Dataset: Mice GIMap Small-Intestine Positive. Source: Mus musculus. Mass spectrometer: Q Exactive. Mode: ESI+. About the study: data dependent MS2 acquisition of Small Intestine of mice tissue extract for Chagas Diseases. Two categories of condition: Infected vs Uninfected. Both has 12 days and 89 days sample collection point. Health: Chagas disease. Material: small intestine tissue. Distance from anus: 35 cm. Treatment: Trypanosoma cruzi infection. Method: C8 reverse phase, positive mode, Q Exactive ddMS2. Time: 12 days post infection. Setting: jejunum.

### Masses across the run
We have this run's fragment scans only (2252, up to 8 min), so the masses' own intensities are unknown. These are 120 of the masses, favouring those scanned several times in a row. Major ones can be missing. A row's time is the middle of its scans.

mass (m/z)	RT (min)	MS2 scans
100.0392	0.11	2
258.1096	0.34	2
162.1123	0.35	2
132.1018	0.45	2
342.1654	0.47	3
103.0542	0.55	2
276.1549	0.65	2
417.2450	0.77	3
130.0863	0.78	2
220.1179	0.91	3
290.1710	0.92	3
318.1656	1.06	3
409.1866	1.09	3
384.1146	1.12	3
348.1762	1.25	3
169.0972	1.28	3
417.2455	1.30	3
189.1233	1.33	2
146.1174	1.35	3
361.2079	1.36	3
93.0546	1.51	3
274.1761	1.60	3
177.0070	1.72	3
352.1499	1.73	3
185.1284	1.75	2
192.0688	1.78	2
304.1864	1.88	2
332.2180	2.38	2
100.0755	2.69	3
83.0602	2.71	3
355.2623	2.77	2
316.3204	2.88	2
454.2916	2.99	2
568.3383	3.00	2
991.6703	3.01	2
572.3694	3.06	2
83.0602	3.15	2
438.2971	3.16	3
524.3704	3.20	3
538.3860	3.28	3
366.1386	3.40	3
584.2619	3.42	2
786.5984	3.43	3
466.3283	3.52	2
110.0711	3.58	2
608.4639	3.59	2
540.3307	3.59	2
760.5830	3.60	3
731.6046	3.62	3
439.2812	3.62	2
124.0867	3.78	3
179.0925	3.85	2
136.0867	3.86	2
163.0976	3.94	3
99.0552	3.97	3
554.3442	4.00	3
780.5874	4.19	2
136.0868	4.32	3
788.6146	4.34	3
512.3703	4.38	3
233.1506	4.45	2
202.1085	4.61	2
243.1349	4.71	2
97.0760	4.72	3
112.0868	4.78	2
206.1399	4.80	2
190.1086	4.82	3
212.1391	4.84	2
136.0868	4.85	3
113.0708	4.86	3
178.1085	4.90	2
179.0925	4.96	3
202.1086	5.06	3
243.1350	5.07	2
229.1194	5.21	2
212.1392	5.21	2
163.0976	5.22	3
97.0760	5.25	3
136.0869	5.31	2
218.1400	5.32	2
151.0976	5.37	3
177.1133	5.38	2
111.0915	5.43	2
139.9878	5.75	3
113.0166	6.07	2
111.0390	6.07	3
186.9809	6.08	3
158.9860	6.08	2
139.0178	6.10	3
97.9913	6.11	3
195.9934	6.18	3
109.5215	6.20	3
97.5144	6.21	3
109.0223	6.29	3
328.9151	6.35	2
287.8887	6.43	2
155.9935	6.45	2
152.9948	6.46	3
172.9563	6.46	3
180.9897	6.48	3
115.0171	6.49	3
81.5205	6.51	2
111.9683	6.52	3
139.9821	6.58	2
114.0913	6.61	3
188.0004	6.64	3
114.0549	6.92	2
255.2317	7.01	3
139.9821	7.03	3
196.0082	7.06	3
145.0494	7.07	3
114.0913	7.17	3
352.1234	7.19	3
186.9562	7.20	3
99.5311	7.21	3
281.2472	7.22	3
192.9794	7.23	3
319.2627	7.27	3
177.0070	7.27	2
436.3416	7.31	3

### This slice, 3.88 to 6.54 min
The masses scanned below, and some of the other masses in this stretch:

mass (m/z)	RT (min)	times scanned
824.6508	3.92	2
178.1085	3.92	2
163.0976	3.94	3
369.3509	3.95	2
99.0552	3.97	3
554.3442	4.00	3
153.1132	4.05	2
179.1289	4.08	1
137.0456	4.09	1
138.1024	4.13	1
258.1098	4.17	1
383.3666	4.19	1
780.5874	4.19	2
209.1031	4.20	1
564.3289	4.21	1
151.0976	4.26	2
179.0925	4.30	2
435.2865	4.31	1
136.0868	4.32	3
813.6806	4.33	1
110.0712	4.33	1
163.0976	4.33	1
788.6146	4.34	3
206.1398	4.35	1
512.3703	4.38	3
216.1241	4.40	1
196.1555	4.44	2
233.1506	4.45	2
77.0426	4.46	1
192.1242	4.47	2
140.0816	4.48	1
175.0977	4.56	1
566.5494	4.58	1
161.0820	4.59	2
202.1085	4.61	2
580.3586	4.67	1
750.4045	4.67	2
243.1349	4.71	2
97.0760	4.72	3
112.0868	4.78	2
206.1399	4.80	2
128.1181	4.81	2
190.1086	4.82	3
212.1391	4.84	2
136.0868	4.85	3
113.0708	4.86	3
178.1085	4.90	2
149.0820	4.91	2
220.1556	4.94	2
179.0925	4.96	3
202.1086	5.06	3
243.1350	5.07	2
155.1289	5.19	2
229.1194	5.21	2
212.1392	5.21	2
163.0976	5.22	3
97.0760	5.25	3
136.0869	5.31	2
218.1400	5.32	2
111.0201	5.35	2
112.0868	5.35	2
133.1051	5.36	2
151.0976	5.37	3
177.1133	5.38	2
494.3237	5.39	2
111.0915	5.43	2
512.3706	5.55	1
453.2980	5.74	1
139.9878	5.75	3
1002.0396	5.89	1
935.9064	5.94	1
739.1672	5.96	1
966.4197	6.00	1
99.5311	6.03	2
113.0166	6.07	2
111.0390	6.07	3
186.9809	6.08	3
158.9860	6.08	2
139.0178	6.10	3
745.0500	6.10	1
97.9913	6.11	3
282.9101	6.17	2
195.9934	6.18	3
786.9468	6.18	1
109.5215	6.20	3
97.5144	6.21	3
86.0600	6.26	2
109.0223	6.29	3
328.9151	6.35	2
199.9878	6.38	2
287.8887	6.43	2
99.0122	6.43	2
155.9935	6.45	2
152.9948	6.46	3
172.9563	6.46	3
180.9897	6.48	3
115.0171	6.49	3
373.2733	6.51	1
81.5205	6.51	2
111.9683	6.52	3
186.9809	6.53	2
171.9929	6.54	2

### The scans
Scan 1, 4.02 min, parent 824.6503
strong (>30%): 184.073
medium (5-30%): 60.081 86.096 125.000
[M+H]+ of PC O-40:4, C48H90NO7P (rule-based lipid annotation).
Peak formulas, by exact mass:
  184.073 C5H15NO4P+
  125.000 C2H6O4P+
  86.096 C5H12N+
  60.081 C3H10N+

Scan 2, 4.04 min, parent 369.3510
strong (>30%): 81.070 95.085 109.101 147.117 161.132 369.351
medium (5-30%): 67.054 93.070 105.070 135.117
Composition C27H45+; not identified further. Class: Steroids and steroid derivatives.
Peak formulas, by exact mass:
  369.351 C27H45+ (precursor)
  161.132 C12H17+
  147.117 C11H15+
  135.117 C10H15+
  109.101 C8H13+
  105.070 C8H9+
  95.085 C7H11+
  93.070 C7H9+
  81.070 C6H9+
  67.054 C5H7+

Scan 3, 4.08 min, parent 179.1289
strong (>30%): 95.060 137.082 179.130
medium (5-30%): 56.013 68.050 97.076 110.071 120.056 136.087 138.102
Composition C9H15N4+; not identified further.
Peak formulas, by exact mass:
  179.130 C9H15N4+ (precursor)
  138.102 C7H12N3+
  137.082 C6H9N4+
  136.087 C7H10N3+
  120.056 C6H6N3+
  110.071 C5H8N3+
  97.076 C5H9N2+
  95.060 C5H7N2+
  68.050 C4H6N+

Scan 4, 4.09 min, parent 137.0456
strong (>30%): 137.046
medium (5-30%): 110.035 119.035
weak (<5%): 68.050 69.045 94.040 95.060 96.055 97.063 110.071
C5H5N4O+; most likely C5H4N4O as [M+H]+. No structure assigned.
Peak formulas, by exact mass:
  137.046 C5H5N4O+ (precursor)
  119.035 C5H3N4+
  110.035 C4H4N3O+
  94.040 C4H4N3+
  69.045 C3H5N2+
Structure candidates for C5H4N4O [M+H]+, most likely first:
  Hypoxanthine, Oc1ncnc2nc[nH]c12, p=23%
  Allopurinol, Oc1ncnc2n[nH]cc12, p=13%
  4-hydroxyimidazo[4,5-b]pyrazine, On1ccnc2ncnc1-2, p=3%
  none of these, p=61%

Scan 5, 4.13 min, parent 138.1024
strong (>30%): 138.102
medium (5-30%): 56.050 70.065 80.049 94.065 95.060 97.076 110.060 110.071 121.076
Composition C7H12N3+; not identified further.
Peak formulas, by exact mass:
  138.102 C7H12N3+ (precursor)
  121.076 C7H9N2+
  110.071 C5H8N3+
  97.076 C5H9N2+
  95.060 C5H7N2+
  94.065 C6H8N+
  80.049 C5H6N+
  70.065 C4H8N+
  56.050 C3H6N+

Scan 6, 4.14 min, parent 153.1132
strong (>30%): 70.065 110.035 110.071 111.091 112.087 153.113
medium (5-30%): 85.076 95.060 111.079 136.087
Composition C7H13N4+; not identified further.
Peak formulas, by exact mass:
  153.113 C7H13N4+ (precursor)
  136.087 C7H10N3+
  112.087 C5H10N3+
  111.091 C6H11N2+
  110.071 C5H8N3+
  95.060 C5H7N2+
  85.076 C4H9N2+
  70.065 C4H8N+

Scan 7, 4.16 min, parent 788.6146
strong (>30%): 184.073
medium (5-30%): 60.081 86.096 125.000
Lipid: PC 36:1 (C44H86NO8P, [M+H]+).
Peak formulas, by exact mass:
  184.073 C5H15NO4P+
  125.000 C2H6O4P+
  86.096 C5H12N+
  60.081 C3H10N+

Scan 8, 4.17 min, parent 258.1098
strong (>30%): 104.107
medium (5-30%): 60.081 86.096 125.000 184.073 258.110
Composition C8H21NO6P+; not identified further. Class: Glycerophospholipids.
Peak formulas, by exact mass:
  258.110 C8H21NO6P+ (precursor)
  184.073 C5H15NO4P+
  125.000 C2H6O4P+
  104.107 C5H14NO+
  86.096 C5H12N+
  60.081 C3H10N+

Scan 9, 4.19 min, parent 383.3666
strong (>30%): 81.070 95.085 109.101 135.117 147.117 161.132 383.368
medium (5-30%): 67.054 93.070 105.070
Composition C28H47+; not identified further. Class: Steroids and steroid derivatives.
Peak formulas, by exact mass:
  383.368 C28H47+ (precursor)
  161.132 C12H17+
  147.117 C11H15+
  135.117 C10H15+
  109.101 C8H13+
  105.070 C8H9+
  95.085 C7H11+
  93.070 C7H9+
  81.070 C6H9+
  67.054 C5H7+

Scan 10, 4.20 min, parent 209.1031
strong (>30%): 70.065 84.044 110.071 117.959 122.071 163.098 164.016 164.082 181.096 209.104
Composition C9H13N4O2+; not identified further. Class: Carboxylic acids and derivatives.
Peak formulas, by exact mass:
  209.104 C9H13N4O2+ (precursor)
  164.082 C8H10N3O+
  163.098 C8H11N4+
  122.071 C6H8N3+
  110.071 C5H8N3+
  84.044 C4H6NO+
  70.065 C4H8N+
Structure candidates for C9H14N4O3 [M+H-H2O]+, most likely first:
  Carnosine, NCCC(=O)NC(Cc1cnc[nH]1)C(=O)O, p=22%
  none of these, p=78%

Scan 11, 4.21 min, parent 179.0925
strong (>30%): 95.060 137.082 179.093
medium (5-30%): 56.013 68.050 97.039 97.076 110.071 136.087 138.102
Composition C8H11N4O+; not identified further.
Peak formulas, by exact mass:
  179.093 C8H11N4O+ (precursor)
  137.082 C6H9N4+
  136.087 C7H10N3+
  110.071 C5H8N3+
  97.076 C5H9N2+
  97.039 C4H5N2O+
  95.060 C5H7N2+
  68.050 C4H6N+
  56.013 C2H2NO+

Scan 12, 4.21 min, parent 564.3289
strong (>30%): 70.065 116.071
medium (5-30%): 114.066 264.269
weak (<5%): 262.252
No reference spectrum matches. No formula scored well. Fragments with one fitting formula: 116.071 C5H10NO2+, 114.066 C4H8N3O+, 70.065 C4H8N+.

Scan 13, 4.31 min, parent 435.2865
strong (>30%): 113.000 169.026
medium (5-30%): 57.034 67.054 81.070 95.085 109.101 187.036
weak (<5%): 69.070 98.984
C22H44O6P+; most likely C22H43O6P as [M+H]+. No structure assigned.
Peak formulas, by exact mass:
  187.036 C4H12O6P+
  169.026 C4H10O5P+
  113.000 CH6O4P+
  109.101 C8H13+
  98.984 H4O4P+
  95.085 C7H11+
  81.070 C6H9+
  69.070 C5H9+
  67.054 C5H7+
  57.034 C3H5O+
Structure candidates for C22H43O6P [M+H]+, most likely first:
  CCCCCCCCC=CCCCCCCC=COCC(O)COP(=O)(O)OC (in silico), p=15%
  none of these, p=85%

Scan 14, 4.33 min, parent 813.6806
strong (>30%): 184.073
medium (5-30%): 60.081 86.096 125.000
sphingomyelin; SM 42:2;O2; C47H93N2O6P; [M+H]+. Only the total of carbons and double bonds is known.
Peak formulas, by exact mass:
  184.073 C5H15NO4P+
  125.000 C2H6O4P+
  86.096 C5H12N+
  60.081 C3H10N+

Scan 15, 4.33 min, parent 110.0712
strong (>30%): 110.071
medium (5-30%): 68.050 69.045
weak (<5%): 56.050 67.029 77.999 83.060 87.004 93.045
Composition C5H8N3+; not identified further.
Peak formulas, by exact mass:
  110.071 C5H8N3+ (precursor)
  93.045 C5H5N2+
  83.060 C4H7N2+
  69.045 C3H5N2+
  68.050 C4H6N+
  67.029 C3H3N2+
  56.050 C3H6N+

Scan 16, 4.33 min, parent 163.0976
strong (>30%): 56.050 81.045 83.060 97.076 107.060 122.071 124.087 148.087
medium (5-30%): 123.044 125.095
Composition C8H11N4+; not identified further.
Peak formulas, by exact mass:
  124.087 C6H10N3+
  122.071 C6H8N3+
  107.060 C6H7N2+
  97.076 C5H9N2+
  83.060 C4H7N2+
  81.045 C4H5N2+
  56.050 C3H6N+
Structure candidates for C8H14N4O2 [M+H-2H2O]+, most likely first:
  Mebicar, CN1C(=O)N(C)C2C1N(C)C(=O)N2C, p=12%
  CC(=NO)C(C)=NN=C(C)C(C)=NO, p=6%
  none of these, p=82%

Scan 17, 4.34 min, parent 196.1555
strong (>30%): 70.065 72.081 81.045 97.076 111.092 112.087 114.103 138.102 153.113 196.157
Composition C9H18N5+; not identified further.
Peak formulas, by exact mass:
  196.157 C9H18N5+ (precursor)
  153.113 C7H13N4+
  138.102 C7H12N3+
  114.103 C5H12N3+
  112.087 C5H10N3+
  111.092 C6H11N2+
  97.076 C5H9N2+
  81.045 C4H5N2+
  72.081 C4H10N+
  70.065 C4H8N+

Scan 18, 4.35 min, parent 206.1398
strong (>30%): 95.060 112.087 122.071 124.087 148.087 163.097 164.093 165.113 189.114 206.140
Tentative composition C10H16N5+.
Peak formulas, by exact mass:
  206.140 C10H16N5+ (precursor)
  189.114 C10H13N4+
  165.113 C8H13N4+
  164.093 C7H10N5+
  163.097 C8H11N4+
  148.087 C8H10N3+
  124.087 C6H10N3+
  122.071 C6H8N3+
  112.087 C5H10N3+
  95.060 C5H7N2+

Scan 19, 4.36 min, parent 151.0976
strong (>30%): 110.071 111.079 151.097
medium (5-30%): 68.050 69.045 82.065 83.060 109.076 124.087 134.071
Composition C7H11N4+; not identified further.
Peak formulas, by exact mass:
  151.097 C7H11N4+ (precursor)
  134.071 C7H8N3+
  124.087 C6H10N3+
  110.071 C5H8N3+
  109.076 C6H9N2+
  83.060 C4H7N2+
  82.065 C5H8N+
  69.045 C3H5N2+
  68.050 C4H6N+

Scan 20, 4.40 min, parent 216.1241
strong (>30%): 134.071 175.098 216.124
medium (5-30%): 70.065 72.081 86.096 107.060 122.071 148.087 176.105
Composition C11H14N5+; not identified further.
Peak formulas, by exact mass:
  216.124 C11H14N5+ (precursor)
  176.105 C9H12N4+•
  175.098 C9H11N4+
  148.087 C8H10N3+
  134.071 C7H8N3+
  122.071 C6H8N3+
  107.060 C6H7N2+
  72.081 C4H10N+
  70.065 C4H8N+

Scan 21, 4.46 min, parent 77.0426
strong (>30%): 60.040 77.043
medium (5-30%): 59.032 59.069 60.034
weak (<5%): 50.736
Composition C2H6NO2+; not identified further. The selected precursor is its M+1 isotope peak.

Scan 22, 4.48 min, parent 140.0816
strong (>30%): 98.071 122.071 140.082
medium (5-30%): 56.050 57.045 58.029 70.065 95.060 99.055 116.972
C6H10N3O+; most likely C6H9N3O as [M+H]+. No structure assigned.
Peak formulas, by exact mass:
  140.082 C6H10N3O+ (precursor)
  122.071 C6H8N3+
  99.055 C4H7N2O+
  98.071 C4H8N3+
  95.060 C5H7N2+
  70.065 C4H8N+
  58.029 C2H4NO+
  57.045 C2H5N2+
  56.050 C3H6N+

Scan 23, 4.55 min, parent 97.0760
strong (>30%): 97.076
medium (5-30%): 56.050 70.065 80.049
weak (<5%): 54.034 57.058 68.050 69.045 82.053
Composition C5H9N2+; not identified further.
Peak formulas, by exact mass:
  97.076 C5H9N2+ (precursor)
  80.049 C5H6N+
  70.065 C4H8N+
  69.045 C3H5N2+
  68.050 C4H6N+
  56.050 C3H6N+
  54.034 C3H4N+

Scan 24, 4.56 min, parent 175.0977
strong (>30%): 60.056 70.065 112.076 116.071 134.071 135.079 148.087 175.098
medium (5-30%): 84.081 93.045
Composition C9H11N4+; not identified further.
Peak formulas, by exact mass:
  175.098 C9H11N4+ (precursor)
  148.087 C8H10N3+
  135.079 C7H9N3+•
  134.071 C7H8N3+
  93.045 C5H5N2+
  70.065 C4H8N+

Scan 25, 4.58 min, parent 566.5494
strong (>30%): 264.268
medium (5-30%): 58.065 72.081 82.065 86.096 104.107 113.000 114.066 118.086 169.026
ceramide; Cer 18:1;O2/18:0; C36H71NO3; [M+H]+.
Peak formulas, by exact mass:
  264.268 C18H34N+
  118.086 C5H12NO2+
  82.065 C5H8N+
  72.081 C4H10N+
  58.065 C3H8N+

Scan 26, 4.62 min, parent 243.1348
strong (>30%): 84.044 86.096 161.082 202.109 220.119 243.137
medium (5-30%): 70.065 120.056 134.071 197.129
Composition C12H15N6+; not identified further. Another ion of the same compound would help confirm this.
Peak formulas, by exact mass:
  243.137 C12H15N6+ (precursor)
  202.109 C10H12N5+
  161.082 C8H9N4+
  134.071 C7H8N3+
  120.056 C6H6N3+
  70.065 C4H8N+

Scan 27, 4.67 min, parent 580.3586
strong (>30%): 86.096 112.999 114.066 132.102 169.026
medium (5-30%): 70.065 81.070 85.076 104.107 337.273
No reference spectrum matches. Ranked ion formulas (unconfirmed): C30H50N3O8+ 0.34. Fragments with one fitting formula: 132.102 C6H14NO2+, 114.066 C4H8N3O+, 104.107 C5H14NO+, 86.096 C5H12N+, 85.076 C4H9N2+, 81.070 C6H9+, 70.065 C4H8N+.

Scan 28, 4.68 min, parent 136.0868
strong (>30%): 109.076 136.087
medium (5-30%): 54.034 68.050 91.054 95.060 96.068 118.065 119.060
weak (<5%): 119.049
Composition C7H10N3+; not identified further.
Peak formulas, by exact mass:
  136.087 C7H10N3+ (precursor)
  119.060 C7H7N2+
  109.076 C6H9N2+
  95.060 C5H7N2+
  68.050 C4H6N+
  54.034 C3H4N+

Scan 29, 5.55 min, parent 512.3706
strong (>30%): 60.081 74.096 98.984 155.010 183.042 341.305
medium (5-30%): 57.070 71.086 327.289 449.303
Tentative composition C25H55NO7P+.
Peak formulas, by exact mass:
  449.303 C23H46O6P+
  341.305 C21H41O3+
  327.289 C20H39O3+
  183.042 C5H12O5P+
  155.010 C3H8O5P+
  98.984 H4O4P+
  71.086 C5H11+
  57.070 C4H9+

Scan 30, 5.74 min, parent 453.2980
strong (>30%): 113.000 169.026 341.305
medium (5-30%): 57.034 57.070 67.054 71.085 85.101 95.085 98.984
Tentatively CCCCCCCCCCCCCCCCCC(=O)OCC(O)COP(=O)(O)OC or a related isomer (C22H45O7P, [M+H]+). Class: Glycerophospholipids.
Peak formulas, by exact mass:
  341.305 C21H41O3+
  169.026 C4H10O5P+
  113.000 CH6O4P+
  98.984 H4O4P+
  95.085 C7H11+
  85.101 C6H13+
  71.085 C5H11+
  67.054 C5H7+
  57.070 C4H9+
  57.034 C3H5O+
Structure candidates for C22H45O7P [M+H]+, most likely first:
  CCCCCCCCCCCCCCCCCC(=O)OCC(O)COP(=O)(O)OC, p=38%
  CCCCCCCCCCCCCCCCCC(=O)OC(CO)COP(=O)(O)OC (in silico), p=3%
  none of these, p=59%

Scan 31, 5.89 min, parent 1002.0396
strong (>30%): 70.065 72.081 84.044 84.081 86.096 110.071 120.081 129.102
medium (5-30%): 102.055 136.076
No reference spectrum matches. No formula scored well. Fragments with one fitting formula: 136.076 C8H10NO+, 129.102 C6H13N2O+, 120.081 C8H10N+, 110.071 C5H8N3+, 102.055 C4H8NO2+, 86.096 C5H12N+, 84.081 C5H10N+, 84.044 C4H6NO+, 72.081 C4H10N+, 70.065 C4H8N+.

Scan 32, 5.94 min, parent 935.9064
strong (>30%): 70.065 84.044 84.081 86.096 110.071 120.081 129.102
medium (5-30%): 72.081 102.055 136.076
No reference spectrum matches. No formula scored well. Fragments with one fitting formula: 136.076 C8H10NO+, 129.102 C6H13N2O+, 120.081 C8H10N+, 110.071 C5H8N3+, 102.055 C4H8NO2+, 86.096 C5H12N+, 84.081 C5H10N+, 84.044 C4H6NO+, 72.081 C4H10N+, 70.065 C4H8N+.

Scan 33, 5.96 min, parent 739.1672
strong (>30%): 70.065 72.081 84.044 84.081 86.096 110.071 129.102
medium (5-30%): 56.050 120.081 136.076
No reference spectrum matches. No formula scored well. Fragments with one fitting formula: 136.076 C8H10NO+, 129.102 C6H13N2O+, 120.081 C8H10N+, 110.071 C5H8N3+, 86.096 C5H12N+, 84.081 C5H10N+, 84.044 C4H6NO+, 72.081 C4H10N+, 70.065 C4H8N+, 56.050 C3H6N+.

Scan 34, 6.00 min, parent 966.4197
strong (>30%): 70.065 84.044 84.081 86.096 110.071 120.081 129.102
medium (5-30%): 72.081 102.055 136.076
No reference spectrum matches. No formula scored well. Fragments with one fitting formula: 136.076 C8H10NO+, 129.102 C6H13N2O+, 120.081 C8H10N+, 110.071 C5H8N3+, 102.055 C4H8NO2+, 86.096 C5H12N+, 84.081 C5H10N+, 84.044 C4H6NO+, 72.081 C4H10N+, 70.065 C4H8N+.

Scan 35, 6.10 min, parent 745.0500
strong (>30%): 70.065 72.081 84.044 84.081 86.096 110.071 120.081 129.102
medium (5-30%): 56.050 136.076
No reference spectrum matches. No formula scored well. Fragments with one fitting formula: 136.076 C8H10NO+, 129.102 C6H13N2O+, 120.081 C8H10N+, 110.071 C5H8N3+, 86.096 C5H12N+, 84.081 C5H10N+, 84.044 C4H6NO+, 72.081 C4H10N+, 70.065 C4H8N+, 56.050 C3H6N+.

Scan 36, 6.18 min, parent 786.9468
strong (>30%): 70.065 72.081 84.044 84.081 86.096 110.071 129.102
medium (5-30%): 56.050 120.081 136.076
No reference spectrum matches. No formula scored well. Fragments with one fitting formula: 136.076 C8H10NO+, 129.102 C6H13N2O+, 120.081 C8H10N+, 110.071 C5H8N3+, 86.096 C5H12N+, 84.081 C5H10N+, 84.044 C4H6NO+, 72.081 C4H10N+, 70.065 C4H8N+, 56.050 C3H6N+.

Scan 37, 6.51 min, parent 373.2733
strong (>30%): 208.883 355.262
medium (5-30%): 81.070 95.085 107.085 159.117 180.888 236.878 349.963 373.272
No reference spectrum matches. No formula scored well. Precursor loses H2O to 355.262. Fragments with one fitting formula: 159.117 C12H15+, 107.085 C8H11+, 95.085 C7H11+, 81.070 C6H9+.

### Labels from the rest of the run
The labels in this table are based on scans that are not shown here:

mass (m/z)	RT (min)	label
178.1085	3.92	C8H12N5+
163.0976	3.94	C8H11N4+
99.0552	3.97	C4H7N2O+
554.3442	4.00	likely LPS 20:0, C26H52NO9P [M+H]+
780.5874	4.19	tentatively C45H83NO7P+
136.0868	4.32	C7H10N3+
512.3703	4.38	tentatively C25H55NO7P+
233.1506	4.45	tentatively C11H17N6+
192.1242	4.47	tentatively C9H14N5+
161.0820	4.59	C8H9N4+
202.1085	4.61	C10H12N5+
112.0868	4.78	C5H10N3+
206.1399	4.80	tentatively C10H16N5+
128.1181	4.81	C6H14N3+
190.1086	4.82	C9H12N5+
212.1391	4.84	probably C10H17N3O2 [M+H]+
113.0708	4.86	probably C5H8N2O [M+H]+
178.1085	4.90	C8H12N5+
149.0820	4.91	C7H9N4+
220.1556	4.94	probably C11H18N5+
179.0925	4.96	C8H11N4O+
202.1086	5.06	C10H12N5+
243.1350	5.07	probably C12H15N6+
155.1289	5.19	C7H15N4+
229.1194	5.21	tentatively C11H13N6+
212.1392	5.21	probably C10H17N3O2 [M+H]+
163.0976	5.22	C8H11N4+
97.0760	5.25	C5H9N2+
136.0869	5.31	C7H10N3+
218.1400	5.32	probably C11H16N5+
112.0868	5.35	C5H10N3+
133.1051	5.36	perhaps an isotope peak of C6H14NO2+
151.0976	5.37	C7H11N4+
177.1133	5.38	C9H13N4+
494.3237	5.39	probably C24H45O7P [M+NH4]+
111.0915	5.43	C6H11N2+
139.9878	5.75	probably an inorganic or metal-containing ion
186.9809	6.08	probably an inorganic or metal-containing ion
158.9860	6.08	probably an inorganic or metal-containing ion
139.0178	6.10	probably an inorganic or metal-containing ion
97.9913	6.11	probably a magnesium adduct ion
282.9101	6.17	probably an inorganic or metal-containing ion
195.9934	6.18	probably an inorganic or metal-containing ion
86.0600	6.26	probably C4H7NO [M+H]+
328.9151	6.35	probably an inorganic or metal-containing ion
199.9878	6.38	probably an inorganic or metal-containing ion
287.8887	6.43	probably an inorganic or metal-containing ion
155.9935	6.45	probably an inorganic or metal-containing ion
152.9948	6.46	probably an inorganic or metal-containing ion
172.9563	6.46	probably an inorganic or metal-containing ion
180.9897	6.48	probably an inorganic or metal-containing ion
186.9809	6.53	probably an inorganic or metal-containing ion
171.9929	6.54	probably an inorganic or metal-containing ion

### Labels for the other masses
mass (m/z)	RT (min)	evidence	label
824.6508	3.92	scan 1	PC O-40:4, C48H90NO7P [M+H]+
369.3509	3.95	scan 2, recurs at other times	C27H45+ (perhaps background, or a peak's tail)
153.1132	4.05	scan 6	C7H13N4+
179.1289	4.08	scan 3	C9H15N4+
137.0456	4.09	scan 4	probably C5H4N4O [M+H]+
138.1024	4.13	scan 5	C7H12N3+
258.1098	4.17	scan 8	C8H21NO6P+
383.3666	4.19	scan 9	C28H47+
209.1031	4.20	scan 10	C9H13N4O2+
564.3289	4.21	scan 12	unlabelled
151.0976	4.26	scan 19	C7H11N4+
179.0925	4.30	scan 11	C8H11N4O+
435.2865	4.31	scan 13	probably C22H43O6P [M+H]+
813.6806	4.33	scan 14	SM 42:2;O2, C47H93N2O6P [M+H]+
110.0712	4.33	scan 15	C5H8N3+
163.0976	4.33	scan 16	C8H11N4+
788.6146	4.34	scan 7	PC 36:1, C44H86NO8P [M+H]+
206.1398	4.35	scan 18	tentatively C10H16N5+
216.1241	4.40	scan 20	C11H14N5+
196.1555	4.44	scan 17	C9H18N5+
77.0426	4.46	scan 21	perhaps an isotope peak of C2H6NO2+
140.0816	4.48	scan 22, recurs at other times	probably C6H9N3O [M+H]+ (perhaps background, or a peak's tail)
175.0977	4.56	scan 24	C9H11N4+
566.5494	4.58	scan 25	Cer 18:1;O2/18:0, C36H71NO3 [M+H]+
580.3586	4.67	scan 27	unlabelled
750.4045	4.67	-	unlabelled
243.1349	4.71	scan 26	probably C12H15N6+
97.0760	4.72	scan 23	C5H9N2+
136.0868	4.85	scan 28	C7H10N3+
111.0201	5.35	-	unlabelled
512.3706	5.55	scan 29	tentatively C25H55NO7P+
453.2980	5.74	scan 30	tentatively CCCCCCCCCCCCCCCCCC(=O)OCC(O)COP(=O)(O)OC or an isomer, C22H45O7P [M+H]+
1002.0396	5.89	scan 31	unlabelled
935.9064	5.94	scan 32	unlabelled
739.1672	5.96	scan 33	unlabelled
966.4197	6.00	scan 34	unlabelled
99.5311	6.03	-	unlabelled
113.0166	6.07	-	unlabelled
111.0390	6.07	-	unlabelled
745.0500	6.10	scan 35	unlabelled
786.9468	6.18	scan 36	unlabelled
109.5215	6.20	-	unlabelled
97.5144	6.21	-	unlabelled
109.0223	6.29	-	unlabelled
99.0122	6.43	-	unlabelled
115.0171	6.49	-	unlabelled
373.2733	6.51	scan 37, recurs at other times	unlabelled (perhaps background, or a peak's tail)
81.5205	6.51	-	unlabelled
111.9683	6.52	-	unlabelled